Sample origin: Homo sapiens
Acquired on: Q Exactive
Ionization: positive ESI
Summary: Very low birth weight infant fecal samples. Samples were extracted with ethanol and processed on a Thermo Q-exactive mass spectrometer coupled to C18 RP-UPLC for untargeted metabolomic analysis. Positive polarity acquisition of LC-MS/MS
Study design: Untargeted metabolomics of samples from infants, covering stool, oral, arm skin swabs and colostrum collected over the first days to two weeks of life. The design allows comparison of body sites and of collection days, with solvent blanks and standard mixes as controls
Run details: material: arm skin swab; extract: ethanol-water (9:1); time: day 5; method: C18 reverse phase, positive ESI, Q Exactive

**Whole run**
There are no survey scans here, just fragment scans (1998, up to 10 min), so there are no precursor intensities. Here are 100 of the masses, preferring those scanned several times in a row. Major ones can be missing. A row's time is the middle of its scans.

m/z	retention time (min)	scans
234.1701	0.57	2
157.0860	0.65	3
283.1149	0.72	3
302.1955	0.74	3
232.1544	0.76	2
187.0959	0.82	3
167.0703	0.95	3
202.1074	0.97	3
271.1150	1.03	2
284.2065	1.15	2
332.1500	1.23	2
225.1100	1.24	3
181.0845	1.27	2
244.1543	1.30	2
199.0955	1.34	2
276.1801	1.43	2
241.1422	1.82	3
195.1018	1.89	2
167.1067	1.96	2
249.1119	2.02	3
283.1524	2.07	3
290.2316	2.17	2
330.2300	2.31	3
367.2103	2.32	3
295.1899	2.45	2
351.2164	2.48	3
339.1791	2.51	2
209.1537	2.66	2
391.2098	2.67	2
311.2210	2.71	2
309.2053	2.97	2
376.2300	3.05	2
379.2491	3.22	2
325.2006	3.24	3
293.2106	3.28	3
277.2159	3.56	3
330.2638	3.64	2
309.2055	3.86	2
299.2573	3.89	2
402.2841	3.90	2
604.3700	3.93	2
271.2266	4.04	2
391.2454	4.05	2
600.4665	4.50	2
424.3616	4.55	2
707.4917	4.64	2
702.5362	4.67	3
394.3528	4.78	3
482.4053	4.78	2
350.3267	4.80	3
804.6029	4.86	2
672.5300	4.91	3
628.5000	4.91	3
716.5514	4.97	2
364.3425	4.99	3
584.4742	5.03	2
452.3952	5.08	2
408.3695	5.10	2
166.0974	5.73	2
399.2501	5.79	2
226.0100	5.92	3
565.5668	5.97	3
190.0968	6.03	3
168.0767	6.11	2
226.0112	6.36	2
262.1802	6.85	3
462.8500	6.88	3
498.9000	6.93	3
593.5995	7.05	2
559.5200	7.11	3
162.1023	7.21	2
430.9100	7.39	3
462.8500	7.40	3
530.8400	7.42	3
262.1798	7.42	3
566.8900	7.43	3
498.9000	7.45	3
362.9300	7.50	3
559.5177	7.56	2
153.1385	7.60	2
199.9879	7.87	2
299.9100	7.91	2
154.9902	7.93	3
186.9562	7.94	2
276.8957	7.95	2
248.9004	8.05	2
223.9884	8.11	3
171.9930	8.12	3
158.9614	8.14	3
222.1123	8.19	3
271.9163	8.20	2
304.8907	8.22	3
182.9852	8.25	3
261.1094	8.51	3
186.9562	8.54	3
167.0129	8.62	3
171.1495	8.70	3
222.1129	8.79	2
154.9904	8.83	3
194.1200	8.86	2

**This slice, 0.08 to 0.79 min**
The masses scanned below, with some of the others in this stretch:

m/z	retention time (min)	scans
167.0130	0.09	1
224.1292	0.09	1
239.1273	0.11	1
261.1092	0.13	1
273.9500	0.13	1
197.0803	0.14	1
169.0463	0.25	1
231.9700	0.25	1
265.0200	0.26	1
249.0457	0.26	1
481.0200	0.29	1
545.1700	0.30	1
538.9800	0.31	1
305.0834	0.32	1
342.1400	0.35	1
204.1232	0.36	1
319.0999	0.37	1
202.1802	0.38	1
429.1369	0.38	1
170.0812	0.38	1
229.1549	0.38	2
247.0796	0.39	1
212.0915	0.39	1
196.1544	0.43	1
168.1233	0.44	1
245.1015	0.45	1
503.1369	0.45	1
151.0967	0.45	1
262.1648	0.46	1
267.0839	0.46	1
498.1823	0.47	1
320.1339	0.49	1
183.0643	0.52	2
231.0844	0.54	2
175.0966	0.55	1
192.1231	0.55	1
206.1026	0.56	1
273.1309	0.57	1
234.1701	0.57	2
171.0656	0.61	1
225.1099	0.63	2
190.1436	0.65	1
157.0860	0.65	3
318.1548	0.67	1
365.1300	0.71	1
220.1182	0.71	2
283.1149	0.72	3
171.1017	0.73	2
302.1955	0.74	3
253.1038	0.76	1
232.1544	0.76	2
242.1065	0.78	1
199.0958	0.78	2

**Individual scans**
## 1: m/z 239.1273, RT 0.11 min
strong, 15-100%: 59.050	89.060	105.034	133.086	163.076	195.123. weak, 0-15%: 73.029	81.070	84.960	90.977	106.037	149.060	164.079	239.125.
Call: Likely formula C13H18O4 ([M+H]+, ion C13H19O4+).
Ranked candidates for C13H18O4 [M+H]+:
- 2-[2-(2-methoxyethoxy)ethoxy]-1-phenylethanone, COCCOCCOCC(=O)c1ccccc1, p=14%
- 1-(2-hydroxypropoxy)propan-2-yl benzoate, CC(O)COCC(C)OC(=O)c1ccccc1, p=9%
- not listed, p=77%
Peak assignments:
- 59.050 C3H7O+
- 73.029 C3H5O2+
- 81.070 C6H9+
- 89.060 C4H9O2+
- 105.034 C7H5O+
- 133.086 C6H13O3+
- 149.060 C9H9O2+ loss of C4H10O2
- 163.076 C10H11O2+ loss of C3H8O2
- 239.125 precursor

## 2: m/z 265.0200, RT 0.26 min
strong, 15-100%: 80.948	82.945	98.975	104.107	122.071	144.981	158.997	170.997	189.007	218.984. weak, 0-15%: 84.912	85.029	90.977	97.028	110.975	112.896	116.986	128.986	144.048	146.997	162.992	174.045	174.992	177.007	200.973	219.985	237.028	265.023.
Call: Likely inorganic or metal-containing ion. This scan alone may not settle the call.

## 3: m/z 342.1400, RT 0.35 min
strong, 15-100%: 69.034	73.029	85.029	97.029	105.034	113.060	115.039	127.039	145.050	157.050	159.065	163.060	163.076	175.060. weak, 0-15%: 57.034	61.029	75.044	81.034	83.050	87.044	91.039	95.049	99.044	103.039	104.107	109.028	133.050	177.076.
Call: Likely formula C12H20O10 ([M+NH4]+, ion C12H24NO10+).
Peak assignments:
- 57.034 C3H5O+
- 61.029 C2H5O2+
- 69.034 C4H5O+
- 73.029 C3H5O2+
- 75.044 C3H7O2+
- 81.034 C5H5O+
- 83.050 C5H7O+
- 85.029 C4H5O2+
- 87.044 C4H7O2+
- 91.039 C3H7O3+
- 95.049 C6H7O+
- 97.029 C5H5O2+
- 99.044 C5H7O2+
- 103.039 C4H7O3+
- 105.034 C7H5O+
- 109.028 C6H5O2+
- 113.060 C6H9O2+
- 115.039 C5H7O3+
- 127.039 C6H7O3+
- 133.050 C5H9O4+
- 145.050 C6H9O4+
- 157.050 C7H9O4+
- 159.065 C7H11O4+
- 163.060 C6H11O5+
- 163.076 C10H11O2+
- 175.060 C7H11O5+
- 177.076 C7H13O5+

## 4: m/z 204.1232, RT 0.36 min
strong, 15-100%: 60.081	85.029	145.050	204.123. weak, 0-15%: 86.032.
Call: [M]+, C9H18NO4, O=C(C)OC(CC(=O)O)C[N+](C)(C)C, Acetylcarnitine [level 2] Isomers are not excluded. Belongs to Lipids and lipid-like molecules / Fatty Acyls.
Peak assignments:
- 60.081 C3H10N+ protonated trimethylamine
- 85.029 C4H5O2+ acylcarnitine marker
- 145.050 C6H9O4+ loss of C3H9N
- 204.123 precursor

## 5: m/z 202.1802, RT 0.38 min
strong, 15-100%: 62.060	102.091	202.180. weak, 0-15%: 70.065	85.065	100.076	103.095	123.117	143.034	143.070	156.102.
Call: Formula C11H23NO2, ion [M+H]+. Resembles 4-Hydroxy-1-(2-hydroxyethyl)-2,2,6,6-tetramethylpiperidine (OCCN1C(C)(C)CC(O)CC1(C)C) but not peak for peak; possibly an isomer.
Peak assignments:
- 62.060 C2H8NO+
- 85.065 C5H9O+
- 102.091 C5H12NO+
- 123.117 C9H15+
- 202.180 precursor

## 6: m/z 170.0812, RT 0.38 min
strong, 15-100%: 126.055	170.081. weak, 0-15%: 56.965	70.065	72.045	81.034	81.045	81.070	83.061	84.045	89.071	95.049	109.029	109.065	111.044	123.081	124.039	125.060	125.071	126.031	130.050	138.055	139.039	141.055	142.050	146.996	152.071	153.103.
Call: Composition C8H12NO3+; not identified further.
Ranked candidates for C8H12NO3 [M+H]+:
- 1-(2-hydroxyethyl)-2-methylpyridin-1-ium-3,4-diol, Cc1c(O)c(O)cc[n+]1CCO, p=10%
- not listed, p=90%
Peak assignments:
- 70.065 C4H8N+
- 72.045 C3H6NO+ loss of C5H6O2
- 81.034 C5H5O+ loss of C3H7NO2
- 81.070 C6H9+ loss of C2H3NO3
- 84.045 C4H6NO+ loss of C4H6O2
- 95.049 C6H7O+ loss of C2H5NO2
- 109.029 C6H5O2+ loss of C2H7NO
- 109.065 C7H9O+ loss of CH3NO2
- 111.044 C6H7O2+ loss of C2H5NO
- 124.039 C6H6NO2+ loss of C2H6O
- 125.060 C7H9O2+ loss of CH3NO
- 126.055 C6H8NO2+ loss of C2H4O
- 130.050 C5H8NO3+ loss of C3H4
- 138.055 C7H8NO2+ loss of CH4O
- 139.039 C7H7O3+ loss of CH5N
- 141.055 C7H9O3+ loss of CH3N
- 142.050 C6H8NO3+ loss of C2H4
- 152.071 C8H10NO2+ loss of H2O
- 170.081 precursor

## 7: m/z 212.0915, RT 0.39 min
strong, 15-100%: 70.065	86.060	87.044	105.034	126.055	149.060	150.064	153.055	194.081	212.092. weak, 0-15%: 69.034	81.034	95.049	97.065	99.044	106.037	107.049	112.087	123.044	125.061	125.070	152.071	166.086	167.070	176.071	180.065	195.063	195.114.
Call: Composition C10H14NO4+; not identified further.
Peak assignments:
- 69.034 C4H5O+
- 70.065 C4H8N+
- 81.034 C5H5O+
- 86.060 C4H8NO+
- 87.044 C4H7O2+
- 95.049 C6H7O+
- 97.065 C6H9O+
- 99.044 C5H7O2+
- 105.034 C7H5O+
- 107.049 C7H7O+
- 123.044 C7H7O2+ loss of C3H7NO2
- 125.061 C7H9O2+ loss of C3H5NO2
- 126.055 C6H8NO2+ loss of C4H6O2
- 149.060 C9H9O2+ loss of CH5NO2
- 152.071 C8H10NO2+ loss of C2H4O2
- 153.055 C8H9O3+ loss of C2H5NO
- 166.086 C9H12NO2+ loss of CH2O2
- 167.070 C9H11O3+ loss of CH3NO
- 176.071 C10H10NO2+ loss of 2 H2O
- 180.065 C9H10NO3+ loss of CH4O
- 194.081 C10H12NO3+ loss of H2O
- 212.092 precursor

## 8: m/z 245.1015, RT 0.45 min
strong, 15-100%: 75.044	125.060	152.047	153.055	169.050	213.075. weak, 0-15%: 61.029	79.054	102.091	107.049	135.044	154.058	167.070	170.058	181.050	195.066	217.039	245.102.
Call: Likely formula C11H16O6 ([M+H]+, ion C11H17O6+).
Peak assignments:
- 61.029 C2H5O2+
- 75.044 C3H7O2+
- 79.054 C6H7+
- 107.049 C7H7O+
- 125.060 C7H9O2+
- 135.044 C8H7O2+
- 152.047 C8H8O3+•
- 153.055 C8H9O3+ loss of C3H8O3
- 167.070 C9H11O3+ loss of C2H6O3
- 169.050 C8H9O4+ loss of C3H8O2
- 181.050 C9H9O4+
- 195.066 C10H11O4+
- 213.075 C10H13O5+ loss of CH4O
- 245.102 precursor

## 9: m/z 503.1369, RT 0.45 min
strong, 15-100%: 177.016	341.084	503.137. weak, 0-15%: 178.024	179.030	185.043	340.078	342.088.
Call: Likely formula C19H28O14 ([M+Na]+, ion C19H28NaO14+). Likely class: Organooxygen compounds.
Ranked candidates for C19H28O14 [M+Na]+:
- COc1cc(O)cc(OC2OC(CO)C(O)C(O)C2O)c1OC1OC(CO)C(O)C(O)C1O (in silico), p=11%
- COc1c(OC2OC(CO)C(O)C(O)C2O)ccc(OC2OC(CO)C(O)C(O)C2O)c1O (in silico), p=4%
- COc1cc(OC2OC(CO)C(O)C(O)C2O)cc(O)c1OC1OC(CO)C(O)C(O)C1O (in silico), p=4%
- not listed, p=81%
Peak assignments:
- 177.016 C7H6NaO4+
- 178.024 C7H7NaO4+•
- 185.043 C6H10NaO5+
- 340.078 C13H17NaO9+•
- 341.084 C13H18NaO9+
- 503.137 precursor

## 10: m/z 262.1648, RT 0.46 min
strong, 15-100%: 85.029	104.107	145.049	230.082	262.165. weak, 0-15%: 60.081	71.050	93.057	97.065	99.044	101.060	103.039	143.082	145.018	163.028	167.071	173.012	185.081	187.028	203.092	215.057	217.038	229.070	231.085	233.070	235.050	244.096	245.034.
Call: Fragments are those of a acylcarnitine. Mass fits CAR 5:0;O, C12H23NO5, as [M+H]+.
Peak assignments:
- 60.081 C3H10N+
- 71.050 C4H7O+
- 85.029 C4H5O2+
- 97.065 C6H9O+
- 99.044 C5H7O2+
- 101.060 C5H9O2+
- 103.039 C4H7O3+
- 104.107 C5H14NO+
- 145.049 C6H9O4+
- 167.071 C9H11O3+
- 185.081 C9H13O4+
- 203.092 C9H15O5+ loss of C3H9N
- 262.165 precursor

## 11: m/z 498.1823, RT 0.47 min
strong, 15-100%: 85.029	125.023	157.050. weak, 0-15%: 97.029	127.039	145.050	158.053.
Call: Comes out with scan 9, and the two masses fit one molecule, C19H28O14, as [M+Na]+ there and [M+NH4]+ here. So this ion is probably C19H32NO14+.
Peak assignments:
- 85.029 C4H5O2+
- 97.029 C5H5O2+
- 127.039 C6H7O3+
- 145.050 C6H9O4+
- 157.050 C7H9O4+

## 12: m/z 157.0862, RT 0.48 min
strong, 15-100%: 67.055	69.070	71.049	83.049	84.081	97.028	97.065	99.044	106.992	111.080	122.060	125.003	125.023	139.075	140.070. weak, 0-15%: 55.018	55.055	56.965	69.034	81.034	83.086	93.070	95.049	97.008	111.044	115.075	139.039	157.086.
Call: The ion is best explained as C8H13O3+.
Peak assignments:
- 55.018 C3H3O+
- 55.055 C4H7+
- 67.055 C5H7+ loss of C3H6O3
- 69.034 C4H5O+ loss of C4H8O2
- 69.070 C5H9+ loss of C3H4O3
- 71.049 C4H7O+ loss of C4H6O2
- 81.034 C5H5O+ loss of C3H8O2
- 83.049 C5H7O+ loss of C3H6O2
- 83.086 C6H11+ loss of C2H2O3
- 93.070 C7H9+ loss of CH2O2 + H2O
- 95.049 C6H7O+ loss of C2H6O2
- 97.028 C5H5O2+ loss of C3H8O
- 97.065 C6H9O+ loss of C2H4O2
- 99.044 C5H7O2+ loss of C3H6O
- 111.044 C6H7O2+ loss of C2H6O
- 111.080 C7H11O+ loss of CH2O2
- 115.075 C6H11O2+ loss of C2H2O
- 139.075 C8H11O2+ loss of H2O
- 157.086 precursor

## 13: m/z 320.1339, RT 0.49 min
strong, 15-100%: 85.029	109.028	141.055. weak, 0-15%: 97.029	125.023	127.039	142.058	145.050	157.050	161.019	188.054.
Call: Likely formula C13H18O8 ([M+NH4]+, ion C13H22NO8+). Likely class: Organooxygen compounds.
Ranked candidates for C13H18O8 [M+NH4]+:
- Methoxybenzenediol + O-Hex, COc1cc(O)ccc1OC1OC(CO)C(O)C(O)C1O, p=26%
- COc1cc(O)cc(OC2OC(CO)C(O)C(O)C2O)c1, p=13%
- Tachioside, COc1cc(OC2OC(CO)C(O)C(O)C2O)ccc1O, p=12%
- COc1ccc(O)c(OC2OC(CO)C(O)C(O)C2O)c1, p=7%
- COc1c(O)cccc1OC1OC(CO)C(O)C(O)C1O, p=6%
- not listed, p=36%
Peak assignments:
- 85.029 C4H5O2+
- 97.029 C5H5O2+
- 109.028 C6H5O2+
- 125.023 C6H5O3+
- 127.039 C6H7O3+
- 141.055 C7H9O3+
- 145.050 C6H9O4+
- 157.050 C7H9O4+

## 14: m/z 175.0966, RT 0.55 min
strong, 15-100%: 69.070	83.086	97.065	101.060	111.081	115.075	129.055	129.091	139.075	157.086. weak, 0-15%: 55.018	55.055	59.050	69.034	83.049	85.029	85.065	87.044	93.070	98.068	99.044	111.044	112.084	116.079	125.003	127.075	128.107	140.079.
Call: Composition C8H15O4+; not identified further.
Peak assignments:
- 55.018 C3H3O+
- 55.055 C4H7+
- 59.050 C3H7O+
- 69.034 C4H5O+
- 69.070 C5H9+
- 83.049 C5H7O+ loss of C3H8O3
- 83.086 C6H11+ loss of C2H4O4
- 85.029 C4H5O2+ loss of C4H10O2
- 85.065 C5H9O+ loss of C3H6O3
- 87.044 C4H7O2+ loss of C4H8O2
- 93.070 C7H9+
- 97.065 C6H9O+ loss of C2H6O3
- 99.044 C5H7O2+ loss of C3H8O2
- 101.060 C5H9O2+ loss of C3H6O2
- 111.044 C6H7O2+
- 111.081 C7H11O+ loss of CH2O2 + H2O
- 115.075 C6H11O2+ loss of C2H4O2
- 127.075 C7H11O2+ loss of CH4O2
- 129.055 C6H9O3+ loss of C2H6O
- 129.091 C7H13O2+ loss of CH2O2
- 139.075 C8H11O2+ loss of 2 H2O
- 157.086 C8H13O3+ loss of H2O

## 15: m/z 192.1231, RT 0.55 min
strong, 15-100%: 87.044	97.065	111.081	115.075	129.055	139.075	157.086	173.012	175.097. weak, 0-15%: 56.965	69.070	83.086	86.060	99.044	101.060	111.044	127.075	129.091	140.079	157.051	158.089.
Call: Composition C8H18NO4+; not identified further.
Peak assignments:
- 69.070 C5H9+
- 83.086 C6H11+
- 87.044 C4H7O2+
- 97.065 C6H9O+
- 99.044 C5H7O2+
- 101.060 C5H9O2+ loss of C3H9NO2
- 111.044 C6H7O2+
- 111.081 C7H11O+
- 115.075 C6H11O2+ loss of C2H7NO2
- 127.075 C7H11O2+
- 129.055 C6H9O3+
- 129.091 C7H13O2+ loss of CH5NO2
- 139.075 C8H11O2+ loss of 2 H2O + NH3
- 157.086 C8H13O3+ loss of H2O + NH3
- 175.097 C8H15O4+ loss of NH3

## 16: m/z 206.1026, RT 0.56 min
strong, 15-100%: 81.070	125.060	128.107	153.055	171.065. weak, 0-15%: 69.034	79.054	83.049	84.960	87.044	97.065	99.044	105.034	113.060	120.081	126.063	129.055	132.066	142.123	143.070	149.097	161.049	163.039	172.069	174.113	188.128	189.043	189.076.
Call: Composition C8H16NO5+; not identified further.
Peak assignments:
- 69.034 C4H5O+
- 79.054 C6H7+
- 81.070 C6H9+
- 83.049 C5H7O+
- 87.044 C4H7O2+
- 97.065 C6H9O+
- 99.044 C5H7O2+
- 105.034 C7H5O+
- 113.060 C6H9O2+ loss of C2H7NO3
- 125.060 C7H9O2+
- 129.055 C6H9O3+ loss of C2H7NO2
- 143.070 C7H11O3+ loss of CH5NO2
- 153.055 C8H9O3+ loss of 2 H2O + NH3
- 171.065 C8H11O4+ loss of H2O + NH3
- 189.076 C8H13O5+ loss of NH3

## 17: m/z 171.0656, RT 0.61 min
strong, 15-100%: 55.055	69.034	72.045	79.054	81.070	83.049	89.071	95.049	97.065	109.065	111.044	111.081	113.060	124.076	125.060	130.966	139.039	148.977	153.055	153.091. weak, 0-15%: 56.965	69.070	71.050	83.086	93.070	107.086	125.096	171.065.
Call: Composition C8H11O4+; not identified further. May be an in-source fragment.
Peak assignments:
- 55.055 C4H7+
- 69.034 C4H5O+
- 69.070 C5H9+
- 71.050 C4H7O+
- 79.054 C6H7+ loss of C2H4O4
- 81.070 C6H9+ loss of C2H2O4
- 83.049 C5H7O+ loss of C3H4O3
- 83.086 C6H11+ loss of C2O4
- 93.070 C7H9+ loss of CH2O4
- 95.049 C6H7O+ loss of C2H4O3
- 97.065 C6H9O+ loss of C2H2O3
- 109.065 C7H9O+ loss of CH2O3
- 111.044 C6H7O2+ loss of C2H4O2
- 113.060 C6H9O2+ loss of C2H2O2
- 125.060 C7H9O2+ loss of CH2O2
- 139.039 C7H7O3+ loss of CH4O
- 153.055 C8H9O3+ loss of H2O
- 171.065 precursor

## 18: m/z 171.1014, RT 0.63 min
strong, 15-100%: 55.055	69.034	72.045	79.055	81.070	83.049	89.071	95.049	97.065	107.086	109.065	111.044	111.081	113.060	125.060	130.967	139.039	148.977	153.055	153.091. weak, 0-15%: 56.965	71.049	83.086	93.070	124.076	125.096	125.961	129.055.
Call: Likely formula C9H14O3 ([M+H]+, ion C9H15O3+).
Peak assignments:
- 55.055 C4H7+
- 69.034 C4H5O+
- 71.049 C4H7O+
- 79.055 C6H7+ loss of C3H8O3
- 81.070 C6H9+ loss of C3H6O3
- 83.049 C5H7O+ loss of C4H8O2
- 83.086 C6H11+ loss of C3H4O3
- 93.070 C7H9+ loss of C2H6O3
- 95.049 C6H7O+ loss of C3H8O2
- 97.065 C6H9O+ loss of C3H6O2
- 107.086 C8H11+ loss of CH2O2 + H2O
- 109.065 C7H9O+ loss of C2H6O2
- 111.044 C6H7O2+ loss of C3H8O
- 111.081 C7H11O+ loss of C2H4O2
- 113.060 C6H9O2+ loss of C3H6O
- 125.060 C7H9O2+ loss of C2H6O
- 125.096 C8H13O+ loss of CH2O2
- 129.055 C6H9O3+ loss of C3H6
- 153.091 C9H13O2+ loss of H2O

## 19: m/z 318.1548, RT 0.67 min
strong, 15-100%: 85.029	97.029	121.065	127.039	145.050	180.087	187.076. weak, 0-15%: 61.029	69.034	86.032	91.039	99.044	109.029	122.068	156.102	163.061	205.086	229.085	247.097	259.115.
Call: Composition C14H24NO7+; not identified further. Likely class: Organooxygen compounds.
Peak assignments:
- 61.029 C2H5O2+
- 69.034 C4H5O+
- 85.029 C4H5O2+
- 91.039 C3H7O3+
- 97.029 C5H5O2+
- 99.044 C5H7O2+
- 109.029 C6H5O2+
- 121.065 C8H9O+
- 127.039 C6H7O3+
- 145.050 C6H9O4+
- 156.102 C8H14NO2+
- 163.061 C6H11O5+
- 180.087 C6H14NO5+
- 187.076 C12H11O2+
- 205.086 C12H13O3+
- 229.085 C14H13O3+
- 247.097 C14H15O4+

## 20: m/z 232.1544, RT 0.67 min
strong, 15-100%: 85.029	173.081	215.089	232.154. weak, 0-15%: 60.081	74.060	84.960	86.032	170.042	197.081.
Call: Lipid: CAR 4:0 (C11H21NO4, [M+H]+). Branching and the place of the chain on the backbone are not determined.
Peak assignments:
- 60.081 C3H10N+
- 74.060 C3H8NO+
- 85.029 C4H5O2+
- 173.081 C8H13O4+ loss of C3H9N
- 232.154 precursor

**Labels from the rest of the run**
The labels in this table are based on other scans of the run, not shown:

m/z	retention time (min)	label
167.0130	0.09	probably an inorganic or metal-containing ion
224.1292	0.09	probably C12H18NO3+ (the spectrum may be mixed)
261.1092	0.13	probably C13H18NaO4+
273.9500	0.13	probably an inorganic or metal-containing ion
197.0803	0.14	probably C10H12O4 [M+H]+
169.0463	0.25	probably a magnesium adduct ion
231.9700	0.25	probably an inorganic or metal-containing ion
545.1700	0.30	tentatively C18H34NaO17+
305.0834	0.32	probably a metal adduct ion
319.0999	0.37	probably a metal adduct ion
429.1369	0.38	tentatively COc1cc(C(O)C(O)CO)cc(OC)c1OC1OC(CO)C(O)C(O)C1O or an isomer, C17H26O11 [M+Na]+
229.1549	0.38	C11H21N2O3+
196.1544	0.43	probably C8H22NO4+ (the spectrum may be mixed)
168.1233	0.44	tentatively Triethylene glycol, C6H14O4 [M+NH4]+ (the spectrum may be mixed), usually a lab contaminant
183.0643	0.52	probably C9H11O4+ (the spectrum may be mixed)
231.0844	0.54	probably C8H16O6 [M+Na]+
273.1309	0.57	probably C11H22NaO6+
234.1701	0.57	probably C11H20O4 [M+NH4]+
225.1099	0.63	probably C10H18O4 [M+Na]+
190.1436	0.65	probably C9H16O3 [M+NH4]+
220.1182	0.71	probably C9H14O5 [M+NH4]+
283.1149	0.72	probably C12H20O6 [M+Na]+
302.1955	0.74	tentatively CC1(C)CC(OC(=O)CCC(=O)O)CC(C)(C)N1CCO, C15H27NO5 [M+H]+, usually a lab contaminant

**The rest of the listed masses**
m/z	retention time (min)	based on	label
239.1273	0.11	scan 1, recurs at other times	probably C13H18O4 [M+H]+ (perhaps background, or a peak's tail)
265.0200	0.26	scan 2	probably an inorganic or metal-containing ion
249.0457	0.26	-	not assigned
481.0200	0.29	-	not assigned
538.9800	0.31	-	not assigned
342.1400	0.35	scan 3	probably C12H20O10 [M+NH4]+
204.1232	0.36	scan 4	putatively Acetylcarnitine, C9H18NO4 [M]+
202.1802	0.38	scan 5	tentatively 4-Hydroxy-1-(2-hydroxyethyl)-2,2,6,6-tetramethylpiperidine or an isomer, C11H23NO2 [M+H]+, usually a lab contaminant
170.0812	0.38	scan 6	C8H12NO3+
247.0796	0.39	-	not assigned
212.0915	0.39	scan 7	C10H14NO4+
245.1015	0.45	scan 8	probably C11H16O6 [M+H]+
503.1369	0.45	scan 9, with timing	probably [M+Na]+ of the molecule that gives 498.1823 (C19H28O14)
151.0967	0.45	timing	probably [M+H]+ of the molecule that gives 168.1233 (tentatively Triethylene glycol), usually a lab contaminant
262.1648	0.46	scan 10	CAR 5:0;O, C12H23NO5 [M+H]+
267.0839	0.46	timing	probably [M+Na]+ of the molecule that gives 245.1015 (C11H16O6)
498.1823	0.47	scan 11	probably C19H28O14 [M+NH4]+
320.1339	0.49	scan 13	probably C13H18O8 [M+NH4]+
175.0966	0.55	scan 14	C8H15O4+
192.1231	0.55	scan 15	C8H18NO4+
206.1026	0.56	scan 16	C8H16NO5+
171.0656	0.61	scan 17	C8H11O4+
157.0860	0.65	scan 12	C8H13O3+
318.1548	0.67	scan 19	C14H24NO7+
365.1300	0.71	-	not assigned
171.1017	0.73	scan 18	probably C9H14O3 [M+H]+
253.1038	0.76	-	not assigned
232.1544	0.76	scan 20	CAR 4:0, C11H21NO4 [M+H]+
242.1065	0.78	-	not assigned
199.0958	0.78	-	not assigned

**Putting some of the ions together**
- At 0.44 min, 2 masses probably come from one molecule, tentatively Triethylene glycol (C6H14O4), usually a lab contaminant: 168.1233 [M+NH4]+ and 151.0967 [M+H]+.
- At 0.45 min, 2 masses probably come from one molecule, C11H16O6: 245.1015 [M+H]+ and 267.0839 [M+Na]+.
- At 0.47 min, 2 masses probably come from one molecule, C19H28O14: 498.1823 [M+NH4]+ and 503.1369 [M+Na]+.